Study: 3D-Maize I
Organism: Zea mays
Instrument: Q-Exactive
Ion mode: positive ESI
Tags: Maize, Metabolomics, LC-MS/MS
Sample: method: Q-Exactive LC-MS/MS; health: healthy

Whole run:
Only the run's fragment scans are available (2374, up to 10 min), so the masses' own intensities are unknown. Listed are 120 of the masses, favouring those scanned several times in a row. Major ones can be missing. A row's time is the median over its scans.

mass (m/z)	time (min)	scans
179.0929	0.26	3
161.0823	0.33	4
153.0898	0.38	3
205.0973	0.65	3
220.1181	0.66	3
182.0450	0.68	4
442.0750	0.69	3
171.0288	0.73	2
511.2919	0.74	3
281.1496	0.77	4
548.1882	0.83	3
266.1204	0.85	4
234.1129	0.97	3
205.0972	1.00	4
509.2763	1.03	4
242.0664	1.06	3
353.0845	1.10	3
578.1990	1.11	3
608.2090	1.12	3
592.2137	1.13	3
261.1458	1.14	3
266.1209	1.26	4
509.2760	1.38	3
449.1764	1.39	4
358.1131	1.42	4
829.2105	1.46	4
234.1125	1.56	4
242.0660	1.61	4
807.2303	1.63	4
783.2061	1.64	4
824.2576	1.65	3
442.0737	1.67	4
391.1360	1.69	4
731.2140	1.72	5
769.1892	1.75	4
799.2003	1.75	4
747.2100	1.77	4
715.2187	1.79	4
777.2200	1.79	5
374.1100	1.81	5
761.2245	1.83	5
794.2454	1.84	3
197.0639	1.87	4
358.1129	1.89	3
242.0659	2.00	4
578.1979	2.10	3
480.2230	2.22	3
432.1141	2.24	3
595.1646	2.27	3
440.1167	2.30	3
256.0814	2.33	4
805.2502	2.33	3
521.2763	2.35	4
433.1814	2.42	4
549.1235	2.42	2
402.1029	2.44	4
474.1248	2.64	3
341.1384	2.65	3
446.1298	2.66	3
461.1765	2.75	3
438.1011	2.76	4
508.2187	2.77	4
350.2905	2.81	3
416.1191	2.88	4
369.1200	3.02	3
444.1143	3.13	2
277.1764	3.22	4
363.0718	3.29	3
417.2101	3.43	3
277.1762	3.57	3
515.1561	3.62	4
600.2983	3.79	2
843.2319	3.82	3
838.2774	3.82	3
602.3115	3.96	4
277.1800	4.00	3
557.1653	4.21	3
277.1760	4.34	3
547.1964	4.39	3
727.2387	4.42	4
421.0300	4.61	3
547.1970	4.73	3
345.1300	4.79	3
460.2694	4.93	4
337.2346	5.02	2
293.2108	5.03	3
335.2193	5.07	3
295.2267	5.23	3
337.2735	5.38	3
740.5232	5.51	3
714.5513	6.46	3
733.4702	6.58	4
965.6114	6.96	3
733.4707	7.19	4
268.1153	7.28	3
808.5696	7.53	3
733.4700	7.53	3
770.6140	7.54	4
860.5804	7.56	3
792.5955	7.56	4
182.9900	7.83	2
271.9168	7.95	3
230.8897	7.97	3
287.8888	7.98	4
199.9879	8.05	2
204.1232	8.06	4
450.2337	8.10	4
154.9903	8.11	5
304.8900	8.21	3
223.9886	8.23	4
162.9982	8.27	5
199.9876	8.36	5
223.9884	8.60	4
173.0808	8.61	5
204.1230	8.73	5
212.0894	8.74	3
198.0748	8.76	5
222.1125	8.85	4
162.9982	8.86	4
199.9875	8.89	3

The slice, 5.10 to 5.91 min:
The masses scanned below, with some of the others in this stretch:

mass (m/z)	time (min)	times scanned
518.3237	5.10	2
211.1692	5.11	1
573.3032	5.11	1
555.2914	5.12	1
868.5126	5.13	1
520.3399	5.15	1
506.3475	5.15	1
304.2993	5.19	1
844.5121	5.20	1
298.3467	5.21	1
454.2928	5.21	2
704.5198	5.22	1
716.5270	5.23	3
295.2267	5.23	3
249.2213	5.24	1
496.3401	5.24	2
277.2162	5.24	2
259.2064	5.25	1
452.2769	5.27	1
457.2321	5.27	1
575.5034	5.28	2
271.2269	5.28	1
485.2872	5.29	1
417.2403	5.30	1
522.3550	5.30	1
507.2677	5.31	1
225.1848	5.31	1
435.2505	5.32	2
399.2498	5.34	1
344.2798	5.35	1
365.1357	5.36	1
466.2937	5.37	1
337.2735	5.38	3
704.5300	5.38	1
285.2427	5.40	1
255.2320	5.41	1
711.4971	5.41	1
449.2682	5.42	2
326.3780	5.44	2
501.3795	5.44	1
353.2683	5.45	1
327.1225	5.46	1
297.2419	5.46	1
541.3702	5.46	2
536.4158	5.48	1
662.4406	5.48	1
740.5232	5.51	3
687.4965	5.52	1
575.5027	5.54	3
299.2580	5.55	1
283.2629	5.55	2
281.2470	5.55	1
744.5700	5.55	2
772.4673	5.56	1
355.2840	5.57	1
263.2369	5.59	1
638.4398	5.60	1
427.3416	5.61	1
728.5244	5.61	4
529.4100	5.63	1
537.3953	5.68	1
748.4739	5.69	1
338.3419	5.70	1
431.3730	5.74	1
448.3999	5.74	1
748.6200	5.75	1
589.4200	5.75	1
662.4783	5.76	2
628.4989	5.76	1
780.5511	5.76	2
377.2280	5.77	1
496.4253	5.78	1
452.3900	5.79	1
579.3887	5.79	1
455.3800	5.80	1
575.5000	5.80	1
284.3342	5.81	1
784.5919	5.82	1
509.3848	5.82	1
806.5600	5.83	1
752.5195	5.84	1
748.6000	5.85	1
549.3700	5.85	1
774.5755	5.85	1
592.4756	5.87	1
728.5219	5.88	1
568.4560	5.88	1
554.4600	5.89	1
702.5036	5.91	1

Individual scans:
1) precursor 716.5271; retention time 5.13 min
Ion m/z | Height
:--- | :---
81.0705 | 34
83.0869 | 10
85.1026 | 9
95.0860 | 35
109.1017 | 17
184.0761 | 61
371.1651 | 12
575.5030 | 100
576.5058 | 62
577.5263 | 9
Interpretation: Fragments with one fitting formula: 109.1017 C8H13+, 95.0860 C7H11+, 81.0705 C6H9+.

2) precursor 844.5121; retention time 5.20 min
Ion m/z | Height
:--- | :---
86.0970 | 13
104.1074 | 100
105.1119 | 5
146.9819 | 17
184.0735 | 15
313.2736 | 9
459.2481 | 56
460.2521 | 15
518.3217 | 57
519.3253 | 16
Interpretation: Fragments with one fitting formula: 104.1074 C5H14NO+, 86.0970 C5H12N+.

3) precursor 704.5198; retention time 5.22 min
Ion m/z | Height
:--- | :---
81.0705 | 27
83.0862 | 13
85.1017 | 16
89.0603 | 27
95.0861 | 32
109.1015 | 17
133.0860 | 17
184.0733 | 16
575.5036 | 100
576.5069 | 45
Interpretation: Ion C38H75NO8P+, likely [M+NH4]+ of C38H71O8P; structure open. Likely class: Glycerophospholipids.
Peak formulas, by exact mass: 575.5036 C37H67O4+; 184.0733 C5H15NO4P+; 109.1015 C8H13+; 95.0861 C7H11+; 85.1017 C6H13+; 83.0862 C6H11+; 81.0705 C6H9+

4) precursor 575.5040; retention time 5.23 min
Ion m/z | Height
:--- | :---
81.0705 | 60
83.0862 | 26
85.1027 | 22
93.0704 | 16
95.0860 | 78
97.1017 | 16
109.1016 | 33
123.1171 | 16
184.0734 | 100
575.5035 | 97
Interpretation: Fragments with one fitting formula: 123.1171 C9H15+, 109.1016 C8H13+, 97.1017 C7H13+, 95.0860 C7H11+, 93.0704 C7H9+, 83.0862 C6H11+, 81.0705 C6H9+.

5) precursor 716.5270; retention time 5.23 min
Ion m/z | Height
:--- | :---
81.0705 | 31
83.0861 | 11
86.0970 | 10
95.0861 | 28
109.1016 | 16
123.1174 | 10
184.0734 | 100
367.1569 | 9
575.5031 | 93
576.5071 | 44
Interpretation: Best ion formula, uncertain: C39H75NO8P+. A better scan would help confirm this.
Peak formulas, by exact mass: 575.5031 C37H67O4+; 184.0734 C5H15NO4P+; 123.1174 C9H15+; 109.1016 C8H13+; 95.0861 C7H11+; 86.0970 C5H12N+; 83.0861 C6H11+; 81.0705 C6H9+

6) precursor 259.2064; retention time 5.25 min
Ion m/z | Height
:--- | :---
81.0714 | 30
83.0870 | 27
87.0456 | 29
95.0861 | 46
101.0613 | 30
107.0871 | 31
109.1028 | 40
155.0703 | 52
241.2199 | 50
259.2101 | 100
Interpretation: Fragments with one fitting formula: 95.0861 C7H11+.

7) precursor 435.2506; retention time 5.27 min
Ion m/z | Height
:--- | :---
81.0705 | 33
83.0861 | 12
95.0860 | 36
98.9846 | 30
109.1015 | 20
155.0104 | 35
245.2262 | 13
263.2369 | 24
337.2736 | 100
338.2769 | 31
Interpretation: A weak lead: LPA 18:2, C21H39O7P, [M+H]+.
Peak formulas, by exact mass: 337.2736 C21H37O3+; 263.2369 C18H31O+; 245.2262 C18H29+; 155.0104 C3H8O5P+; 109.1015 C8H13+; 98.9846 H4O4P+; 95.0860 C7H11+; 83.0861 C6H11+; 81.0705 C6H9+

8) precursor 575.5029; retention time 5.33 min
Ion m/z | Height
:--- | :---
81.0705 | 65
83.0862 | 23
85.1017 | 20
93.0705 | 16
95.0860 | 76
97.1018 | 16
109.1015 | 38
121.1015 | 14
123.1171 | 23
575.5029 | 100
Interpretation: Best ion formula, uncertain: C37H67O4+. The call may need more than this one scan.
Peak formulas, by exact mass: 575.5029 precursor; 123.1171 C9H15+; 121.1015 C9H13+; 109.1015 C8H13+; 97.1018 C7H13+; 95.0860 C7H11+; 93.0705 C7H9+; 85.1017 C6H13+; 83.0862 C6H11+; 81.0705 C6H9+

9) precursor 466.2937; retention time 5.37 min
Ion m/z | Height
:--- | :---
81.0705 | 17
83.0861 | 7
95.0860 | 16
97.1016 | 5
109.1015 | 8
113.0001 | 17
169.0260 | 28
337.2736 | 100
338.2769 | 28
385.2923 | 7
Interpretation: [M+NH4]+ of C22H41O7P; a weak lead is CCCCCC=CCC=CCCCCCCCC(=O)OCC(O)COP(=O)(O)OC or something close to it. Likely class: Glycerophospholipids.
Peak formulas, by exact mass: 337.2736 C21H37O3+; 169.0260 C4H10O5P+; 113.0001 CH6O4P+; 109.1015 C8H13+; 97.1016 C7H13+; 95.0860 C7H11+; 83.0861 C6H11+; 81.0705 C6H9+

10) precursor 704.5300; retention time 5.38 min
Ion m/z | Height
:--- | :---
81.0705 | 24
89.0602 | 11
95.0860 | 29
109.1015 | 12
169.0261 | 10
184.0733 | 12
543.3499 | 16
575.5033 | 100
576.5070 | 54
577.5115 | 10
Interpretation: Best ion formula, uncertain: C38H74NO10+. The call may need more than this one scan.
Peak formulas, by exact mass: 575.5033 C37H67O4+; 109.1015 C8H13+; 95.0860 C7H11+; 81.0705 C6H9+

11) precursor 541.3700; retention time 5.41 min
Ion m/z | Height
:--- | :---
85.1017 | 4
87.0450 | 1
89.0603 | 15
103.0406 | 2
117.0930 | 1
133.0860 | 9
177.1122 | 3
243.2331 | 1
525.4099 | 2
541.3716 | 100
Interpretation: Fragments with one fitting formula: 89.0603 C4H9O2+, 87.0450 C4H7O2+, 85.1017 C6H13+. Tentative formulas, best first: C28H54NaO8+, score 0.25.

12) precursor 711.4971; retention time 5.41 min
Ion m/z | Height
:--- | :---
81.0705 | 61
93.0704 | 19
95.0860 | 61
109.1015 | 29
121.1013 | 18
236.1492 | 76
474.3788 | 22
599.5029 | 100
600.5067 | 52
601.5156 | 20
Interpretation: Ion C40H72O8P+, likely [M+H]+ of C40H71O8P; structure open.
Peak formulas, by exact mass: 599.5029 C39H67O4+; 121.1013 C9H13+; 109.1015 C8H13+; 95.0860 C7H11+; 93.0704 C7H9+; 81.0705 C6H9+

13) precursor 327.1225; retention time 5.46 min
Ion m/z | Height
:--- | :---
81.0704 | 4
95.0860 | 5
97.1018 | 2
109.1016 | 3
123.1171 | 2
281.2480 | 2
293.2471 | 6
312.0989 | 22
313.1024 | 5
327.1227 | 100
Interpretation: Best ion formula, uncertain: C19H19O5+.
Peak formulas, by exact mass: 327.1227 precursor; 312.0989 C18H16O5+•; 109.1016 C8H13+; 97.1018 C7H13+; 95.0860 C7H11+; 81.0704 C6H9+

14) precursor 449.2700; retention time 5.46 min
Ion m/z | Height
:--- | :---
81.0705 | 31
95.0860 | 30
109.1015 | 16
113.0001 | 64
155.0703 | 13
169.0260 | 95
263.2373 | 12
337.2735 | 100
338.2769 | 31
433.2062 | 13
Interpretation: Appears at about the same time as scan 9, and the two masses fit one molecule, C22H41O7P, as [M+NH4]+ there and [M+H]+ here. From this scan alone: Fragments with one fitting formula: 109.1015 C8H13+, 95.0860 C7H11+, 81.0705 C6H9+.

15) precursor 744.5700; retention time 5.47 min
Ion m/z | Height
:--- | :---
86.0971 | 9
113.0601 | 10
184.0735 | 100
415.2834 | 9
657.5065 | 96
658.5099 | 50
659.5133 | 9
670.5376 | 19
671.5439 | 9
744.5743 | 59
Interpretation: Fragments with one fitting formula: 113.0601 C6H9O2+, 86.0971 C5H12N+.

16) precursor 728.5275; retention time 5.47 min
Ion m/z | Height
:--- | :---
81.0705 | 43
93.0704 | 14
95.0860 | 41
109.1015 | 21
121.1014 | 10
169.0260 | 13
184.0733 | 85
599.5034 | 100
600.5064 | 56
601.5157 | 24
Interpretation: Fragments with one fitting formula: 121.1014 C9H13+, 109.1015 C8H13+, 95.0860 C7H11+, 93.0704 C7H9+, 81.0705 C6H9+.

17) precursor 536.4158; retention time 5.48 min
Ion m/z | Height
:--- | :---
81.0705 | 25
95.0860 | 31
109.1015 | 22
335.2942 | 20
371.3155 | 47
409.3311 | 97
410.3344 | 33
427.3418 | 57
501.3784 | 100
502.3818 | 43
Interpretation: Best ion formula, uncertain: C28H58NO8+. Another ion of the same compound would help confirm this.
Peak formulas, by exact mass: 501.3784 C28H53O7+; 427.3418 C25H47O5+; 409.3311 C25H45O4+; 371.3155 C22H43O4+; 109.1015 C8H13+; 95.0860 C7H11+; 81.0705 C6H9+

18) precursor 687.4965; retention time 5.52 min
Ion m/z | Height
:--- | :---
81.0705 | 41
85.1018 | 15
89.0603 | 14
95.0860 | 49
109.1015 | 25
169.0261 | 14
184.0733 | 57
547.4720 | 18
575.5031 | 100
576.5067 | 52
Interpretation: Tentative formulas, best first: C38H72O8P+, score 0.81. If right, neutral C38H71O8P, [M+H]+. Under C38H72O8P+: fragments: 575.5031 C37H67O4+, 547.4720 C35H63O4+, 169.0261 C4H10O5P+, 109.1015 C8H13+, 95.0860 C7H11+, 85.1018 C6H13+, 81.0705 C6H9+.

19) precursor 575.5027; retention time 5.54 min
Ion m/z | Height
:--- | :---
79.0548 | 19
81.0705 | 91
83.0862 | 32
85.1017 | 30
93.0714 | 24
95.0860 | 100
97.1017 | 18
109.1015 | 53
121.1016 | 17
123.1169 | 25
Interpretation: Best ion formula, uncertain: C37H67O4+. The call may need more than this one scan.
Peak formulas, by exact mass: 123.1169 C9H15+; 121.1016 C9H13+; 109.1015 C8H13+; 97.1017 C7H13+; 95.0860 C7H11+; 85.1017 C6H13+; 83.0862 C6H11+; 81.0705 C6H9+; 79.0548 C6H7+

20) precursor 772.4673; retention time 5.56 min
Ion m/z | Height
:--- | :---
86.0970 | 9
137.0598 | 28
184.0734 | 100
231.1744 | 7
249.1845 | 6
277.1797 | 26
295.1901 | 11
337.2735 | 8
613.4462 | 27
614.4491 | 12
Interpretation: Fragments with one fitting formula: 86.0970 C5H12N+.

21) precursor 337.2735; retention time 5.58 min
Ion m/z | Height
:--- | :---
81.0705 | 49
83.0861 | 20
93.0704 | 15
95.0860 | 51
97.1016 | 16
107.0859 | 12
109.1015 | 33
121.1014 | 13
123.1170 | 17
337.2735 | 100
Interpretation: A weak lead: MG 18:2, C21H38O4, [M+H-H2O]+.
Peak formulas, by exact mass: 337.2735 precursor; 123.1170 C9H15+; 121.1014 C9H13+; 109.1015 C8H13+; 107.0859 C8H11+; 97.1016 C7H13+; 95.0860 C7H11+; 93.0704 C7H9+; 83.0861 C6H11+; 81.0705 C6H9+

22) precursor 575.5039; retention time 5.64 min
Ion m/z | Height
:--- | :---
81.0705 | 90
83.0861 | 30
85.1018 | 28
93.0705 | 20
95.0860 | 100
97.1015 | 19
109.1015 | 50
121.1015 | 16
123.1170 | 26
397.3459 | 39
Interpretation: Ion C37H67O4+, likely [M+H-H2O]+ of C37H68O5; structure open.
Peak formulas, by exact mass: 123.1170 C9H15+; 121.1015 C9H13+; 109.1015 C8H13+; 97.1015 C7H13+; 95.0860 C7H11+; 93.0705 C7H9+; 85.1018 C6H13+; 83.0861 C6H11+; 81.0705 C6H9+

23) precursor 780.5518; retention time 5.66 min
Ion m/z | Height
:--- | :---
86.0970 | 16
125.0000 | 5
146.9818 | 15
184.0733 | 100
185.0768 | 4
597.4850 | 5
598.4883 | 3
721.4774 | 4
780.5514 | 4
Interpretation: Probably PC 36:5, C44H78NO8P, as [M+H]+.
Peak formulas, by exact mass: 780.5514 precursor; 597.4850 C32H70O7P+; 184.0733 C5H15NO4P+; 125.0000 C2H6O4P+; 86.0970 C5H12N+

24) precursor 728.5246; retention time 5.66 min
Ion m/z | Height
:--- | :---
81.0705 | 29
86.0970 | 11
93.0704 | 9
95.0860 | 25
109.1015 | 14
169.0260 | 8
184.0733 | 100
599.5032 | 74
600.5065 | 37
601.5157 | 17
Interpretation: Best ion formula, uncertain: C40H75NO8P+. A better scan would help confirm this.
Peak formulas, by exact mass: 599.5032 C39H67O4+; 184.0733 C5H15NO4P+; 169.0260 C4H10O5P+; 109.1015 C8H13+; 95.0860 C7H11+; 93.0704 C7H9+; 86.0970 C5H12N+; 81.0705 C6H9+

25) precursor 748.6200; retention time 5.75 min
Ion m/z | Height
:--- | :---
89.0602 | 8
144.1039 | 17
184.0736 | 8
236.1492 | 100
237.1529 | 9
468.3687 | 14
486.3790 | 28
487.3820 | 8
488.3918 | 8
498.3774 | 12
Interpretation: Fragments with one fitting formula: 89.0602 C4H9O2+.

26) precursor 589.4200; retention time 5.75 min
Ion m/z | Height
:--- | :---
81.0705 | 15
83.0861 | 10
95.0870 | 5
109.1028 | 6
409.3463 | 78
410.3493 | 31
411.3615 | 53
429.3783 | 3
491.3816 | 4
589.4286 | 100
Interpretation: Fragments with one fitting formula: 83.0861 C6H11+, 81.0705 C6H9+.

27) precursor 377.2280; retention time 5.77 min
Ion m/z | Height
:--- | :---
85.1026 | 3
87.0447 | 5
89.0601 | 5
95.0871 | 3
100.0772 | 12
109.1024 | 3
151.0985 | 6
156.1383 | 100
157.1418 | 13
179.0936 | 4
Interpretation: Best ion formula, uncertain: C29H29+. Possibly formed in the source. Some main peaks are unassigned, so the spectrum may be mixed.

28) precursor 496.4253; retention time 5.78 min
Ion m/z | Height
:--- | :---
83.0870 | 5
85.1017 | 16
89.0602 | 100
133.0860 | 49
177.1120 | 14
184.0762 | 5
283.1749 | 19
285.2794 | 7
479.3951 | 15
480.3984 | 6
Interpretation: Fragments with one fitting formula: 89.0602 C4H9O2+, 85.1017 C6H13+.

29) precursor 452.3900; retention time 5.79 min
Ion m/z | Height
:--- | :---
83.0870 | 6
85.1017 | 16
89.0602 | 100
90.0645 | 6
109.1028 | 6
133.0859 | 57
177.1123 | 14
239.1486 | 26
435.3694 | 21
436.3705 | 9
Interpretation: Fragments with one fitting formula: 89.0602 C4H9O2+, 85.1017 C6H13+.

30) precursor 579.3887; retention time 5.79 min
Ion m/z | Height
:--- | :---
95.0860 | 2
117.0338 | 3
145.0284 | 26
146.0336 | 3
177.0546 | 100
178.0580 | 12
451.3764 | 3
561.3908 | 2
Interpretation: Best ion formula, uncertain: C33H55O8+. Another ion of the same compound would help confirm this.
Peak formulas, by exact mass: 177.0546 C10H9O3+; 145.0284 C9H5O2+

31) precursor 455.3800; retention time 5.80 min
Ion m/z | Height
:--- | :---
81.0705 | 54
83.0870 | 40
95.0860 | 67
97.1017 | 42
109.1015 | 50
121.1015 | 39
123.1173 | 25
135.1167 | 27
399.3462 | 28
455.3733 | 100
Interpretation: Fragments with one fitting formula: 135.1167 C10H15+, 123.1173 C9H15+, 121.1015 C9H13+, 109.1015 C8H13+, 97.1017 C7H13+, 95.0860 C7H11+, 81.0705 C6H9+.

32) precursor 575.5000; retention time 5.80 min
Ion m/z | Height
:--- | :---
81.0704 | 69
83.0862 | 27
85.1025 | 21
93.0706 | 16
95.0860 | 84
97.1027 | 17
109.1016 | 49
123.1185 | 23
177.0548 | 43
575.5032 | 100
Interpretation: Fragments with one fitting formula: 109.1016 C8H13+, 95.0860 C7H11+, 93.0706 C7H9+, 83.0862 C6H11+, 81.0704 C6H9+.

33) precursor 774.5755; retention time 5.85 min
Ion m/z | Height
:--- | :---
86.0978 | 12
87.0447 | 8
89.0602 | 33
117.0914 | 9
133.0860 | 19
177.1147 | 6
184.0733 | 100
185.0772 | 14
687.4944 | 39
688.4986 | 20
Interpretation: Fragments with one fitting formula: 117.0914 C6H13O2+, 89.0602 C4H9O2+, 87.0447 C4H7O2+.

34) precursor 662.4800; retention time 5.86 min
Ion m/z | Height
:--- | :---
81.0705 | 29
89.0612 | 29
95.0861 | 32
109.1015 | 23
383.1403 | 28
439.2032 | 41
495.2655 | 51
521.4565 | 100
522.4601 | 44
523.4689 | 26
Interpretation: Fragments with one fitting formula: 109.1015 C8H13+, 95.0861 C7H11+, 81.0705 C6H9+.

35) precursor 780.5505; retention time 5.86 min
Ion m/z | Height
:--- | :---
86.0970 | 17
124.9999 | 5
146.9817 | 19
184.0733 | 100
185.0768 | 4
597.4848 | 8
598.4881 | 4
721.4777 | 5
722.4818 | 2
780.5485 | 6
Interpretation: Best ion formula, uncertain: C42H80NNaO8P+.
Peak formulas, by exact mass: 780.5485 precursor; 721.4777 C39H71NaO8P+; 146.9817 C2H5NaO4P+; 86.0970 C5H12N+

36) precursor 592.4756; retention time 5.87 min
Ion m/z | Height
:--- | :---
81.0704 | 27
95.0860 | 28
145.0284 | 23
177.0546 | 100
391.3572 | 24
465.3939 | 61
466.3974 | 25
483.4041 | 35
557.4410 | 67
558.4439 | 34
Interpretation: [M+NH4]+ of C32H62O8; a weak lead is bis[(2S)-2,3-dihydroxypropyl] hexacosanedioate, O=C(CCCCCCCCCCCCCCCCCCCCCCCCC(=O)OCC(O)CO)OCC(O)CO or something close to it.
Peak formulas, by exact mass: 557.4410 C32H61O7+; 483.4041 C29H55O5+; 465.3939 C29H53O4+; 177.0546 C10H9O3+; 145.0284 C9H5O2+; 95.0860 C7H11+; 81.0704 C6H9+
Possible structures for C32H62O8 [M+NH4]+ (probability): bis[(2S)-2,3-dihydroxypropyl] hexacosanedioate, O=C(CCCCCCCCCCCCCCCCCCCCCCCCC(=O)OCC(O)CO)OCC(O)CO (35%); something else (65%)

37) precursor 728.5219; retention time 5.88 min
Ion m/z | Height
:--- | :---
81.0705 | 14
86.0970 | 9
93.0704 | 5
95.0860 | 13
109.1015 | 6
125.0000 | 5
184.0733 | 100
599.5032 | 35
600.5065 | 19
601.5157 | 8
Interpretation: Best ion formula, uncertain: C40H75NO8P+.
Peak formulas, by exact mass: 599.5032 C39H67O4+; 184.0733 C5H15NO4P+; 125.0000 C2H6O4P+; 109.1015 C8H13+; 95.0860 C7H11+; 93.0704 C7H9+; 86.0970 C5H12N+; 81.0705 C6H9+

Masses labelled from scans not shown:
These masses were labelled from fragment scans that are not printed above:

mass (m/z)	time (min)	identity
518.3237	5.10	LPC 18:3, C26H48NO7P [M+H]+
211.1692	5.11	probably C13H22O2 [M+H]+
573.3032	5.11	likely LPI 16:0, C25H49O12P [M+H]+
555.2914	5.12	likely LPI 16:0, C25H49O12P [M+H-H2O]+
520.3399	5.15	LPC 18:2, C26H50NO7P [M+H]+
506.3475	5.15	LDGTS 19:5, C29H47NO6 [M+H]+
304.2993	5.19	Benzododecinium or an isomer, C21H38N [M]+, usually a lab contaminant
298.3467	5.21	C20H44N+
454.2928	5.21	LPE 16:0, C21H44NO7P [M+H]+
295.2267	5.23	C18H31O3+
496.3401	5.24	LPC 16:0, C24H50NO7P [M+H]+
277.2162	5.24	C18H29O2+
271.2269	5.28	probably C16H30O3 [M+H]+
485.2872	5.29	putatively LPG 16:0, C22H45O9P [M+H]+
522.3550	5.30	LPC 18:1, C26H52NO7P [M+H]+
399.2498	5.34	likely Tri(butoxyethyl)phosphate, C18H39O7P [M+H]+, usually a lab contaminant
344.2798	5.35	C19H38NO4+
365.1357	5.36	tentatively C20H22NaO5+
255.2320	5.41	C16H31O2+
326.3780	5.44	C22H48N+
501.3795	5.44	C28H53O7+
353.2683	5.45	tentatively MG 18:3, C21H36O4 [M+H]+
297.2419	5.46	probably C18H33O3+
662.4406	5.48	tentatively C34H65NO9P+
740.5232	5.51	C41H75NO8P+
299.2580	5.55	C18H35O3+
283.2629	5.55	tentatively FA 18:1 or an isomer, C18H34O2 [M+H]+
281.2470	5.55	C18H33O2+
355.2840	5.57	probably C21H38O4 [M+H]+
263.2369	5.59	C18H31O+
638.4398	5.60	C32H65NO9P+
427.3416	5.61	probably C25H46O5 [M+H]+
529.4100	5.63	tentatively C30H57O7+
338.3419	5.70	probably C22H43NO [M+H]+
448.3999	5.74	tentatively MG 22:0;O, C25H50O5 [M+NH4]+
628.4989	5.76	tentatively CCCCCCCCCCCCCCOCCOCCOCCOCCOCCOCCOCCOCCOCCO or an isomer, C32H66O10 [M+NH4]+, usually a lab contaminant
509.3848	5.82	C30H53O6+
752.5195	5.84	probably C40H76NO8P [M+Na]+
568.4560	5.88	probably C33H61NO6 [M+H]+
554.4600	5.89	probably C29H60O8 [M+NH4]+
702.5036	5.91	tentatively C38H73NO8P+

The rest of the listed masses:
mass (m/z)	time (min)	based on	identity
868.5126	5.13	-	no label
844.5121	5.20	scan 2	no label
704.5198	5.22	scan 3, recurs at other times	probably C38H71O8P [M+NH4]+ (perhaps background, or a peak's tail)
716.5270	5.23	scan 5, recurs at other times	tentatively C39H75NO8P+ (perhaps background, or a peak's tail)
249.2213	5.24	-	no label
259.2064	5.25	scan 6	no label
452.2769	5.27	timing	probably [M+NH4]+ of the molecule that gives 435.2505 (tentatively LPA 18:2)
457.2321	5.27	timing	probably [M+Na]+ of the molecule that gives 435.2505 (tentatively LPA 18:2)
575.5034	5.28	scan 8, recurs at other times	tentatively C37H67O4+ (perhaps background, or a peak's tail)
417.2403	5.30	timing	probably [M+H-H2O]+ of the molecule that gives 435.2505 (tentatively LPA 18:2)
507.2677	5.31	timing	probably [M+Na]+ of the molecule that gives 485.2872 (putatively LPG 16:0)
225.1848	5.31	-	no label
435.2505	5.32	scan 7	tentatively LPA 18:2, C21H39O7P [M+H]+
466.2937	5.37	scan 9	tentatively CCCCCC=CCC=CCCCCCCCC(=O)OCC(O)COP(=O)(O)OC or an isomer, C22H41O7P [M+NH4]+
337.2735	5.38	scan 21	tentatively MG 18:2, C21H38O4 [M+H-H2O]+
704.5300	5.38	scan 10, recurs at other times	tentatively C38H74NO10+ (perhaps background, or a peak's tail)
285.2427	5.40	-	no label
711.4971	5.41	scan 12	probably C40H71O8P [M+H]+
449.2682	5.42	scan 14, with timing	probably [M+H]+ of the molecule that gives 466.2937 (tentatively CCCCCC=CCC=CCCCCCCCC(=O)OCC(O)COP(=O)(O)OC or an isomer)
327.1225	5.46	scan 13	tentatively C19H19O5+
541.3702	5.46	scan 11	no label
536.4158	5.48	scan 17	tentatively C28H58NO8+
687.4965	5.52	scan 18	no label
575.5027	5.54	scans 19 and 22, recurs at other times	probably C37H68O5 [M+H-H2O]+ (perhaps background, or a peak's tail)
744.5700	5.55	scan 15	no label
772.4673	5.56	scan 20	no label
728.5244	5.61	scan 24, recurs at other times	tentatively C40H75NO8P+ (perhaps background, or a peak's tail)
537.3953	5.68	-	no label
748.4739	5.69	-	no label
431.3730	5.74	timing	probably [M+H]+ of the molecule that gives 448.3999 (tentatively MG 22:0;O)
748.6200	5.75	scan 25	no label
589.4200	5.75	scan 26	no label
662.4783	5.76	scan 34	no label
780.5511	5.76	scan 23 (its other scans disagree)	likely PC 36:5, C44H78NO8P [M+H]+
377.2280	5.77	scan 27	tentatively C29H29+ (the spectrum may be mixed)
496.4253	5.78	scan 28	no label
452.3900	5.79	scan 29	no label
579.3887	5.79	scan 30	tentatively C33H55O8+
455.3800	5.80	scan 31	no label
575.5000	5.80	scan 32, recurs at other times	no label (perhaps background, or a peak's tail)
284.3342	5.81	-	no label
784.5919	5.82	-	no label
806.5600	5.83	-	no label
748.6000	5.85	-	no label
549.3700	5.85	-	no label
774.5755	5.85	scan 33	no label
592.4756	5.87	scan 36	tentatively bis[(2S)-2,3-dihydroxypropyl] hexacosanedioate or an isomer, C32H62O8 [M+NH4]+
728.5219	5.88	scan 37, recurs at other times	tentatively C40H75NO8P+ (perhaps background, or a peak's tail)

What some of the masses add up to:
- At 5.29 min, 2 masses probably come from one molecule, putatively LPG 16:0 (C22H45O9P): 485.2872 [M+H]+ and 507.2677 [M+Na]+.
- At 5.32 min, 4 masses probably come from one molecule, tentatively LPA 18:2 (C21H39O7P): 435.2505 [M+H]+, 457.2321 [M+Na]+, 452.2769 [M+NH4]+ and 417.2403 [M+H-H2O]+.
- At 5.37 min, 2 masses probably come from one molecule, tentatively CCCCCC=CCC=CCCCCCCCC(=O)OCC(O)COP(=O)(O)OC or an isomer (C22H41O7P): 466.2937 [M+NH4]+ and 449.2682 [M+H]+.
- At 5.74 min, 2 masses probably come from one molecule, tentatively MG 22:0;O (C25H50O5): 448.3999 [M+NH4]+ and 431.3730 [M+H]+.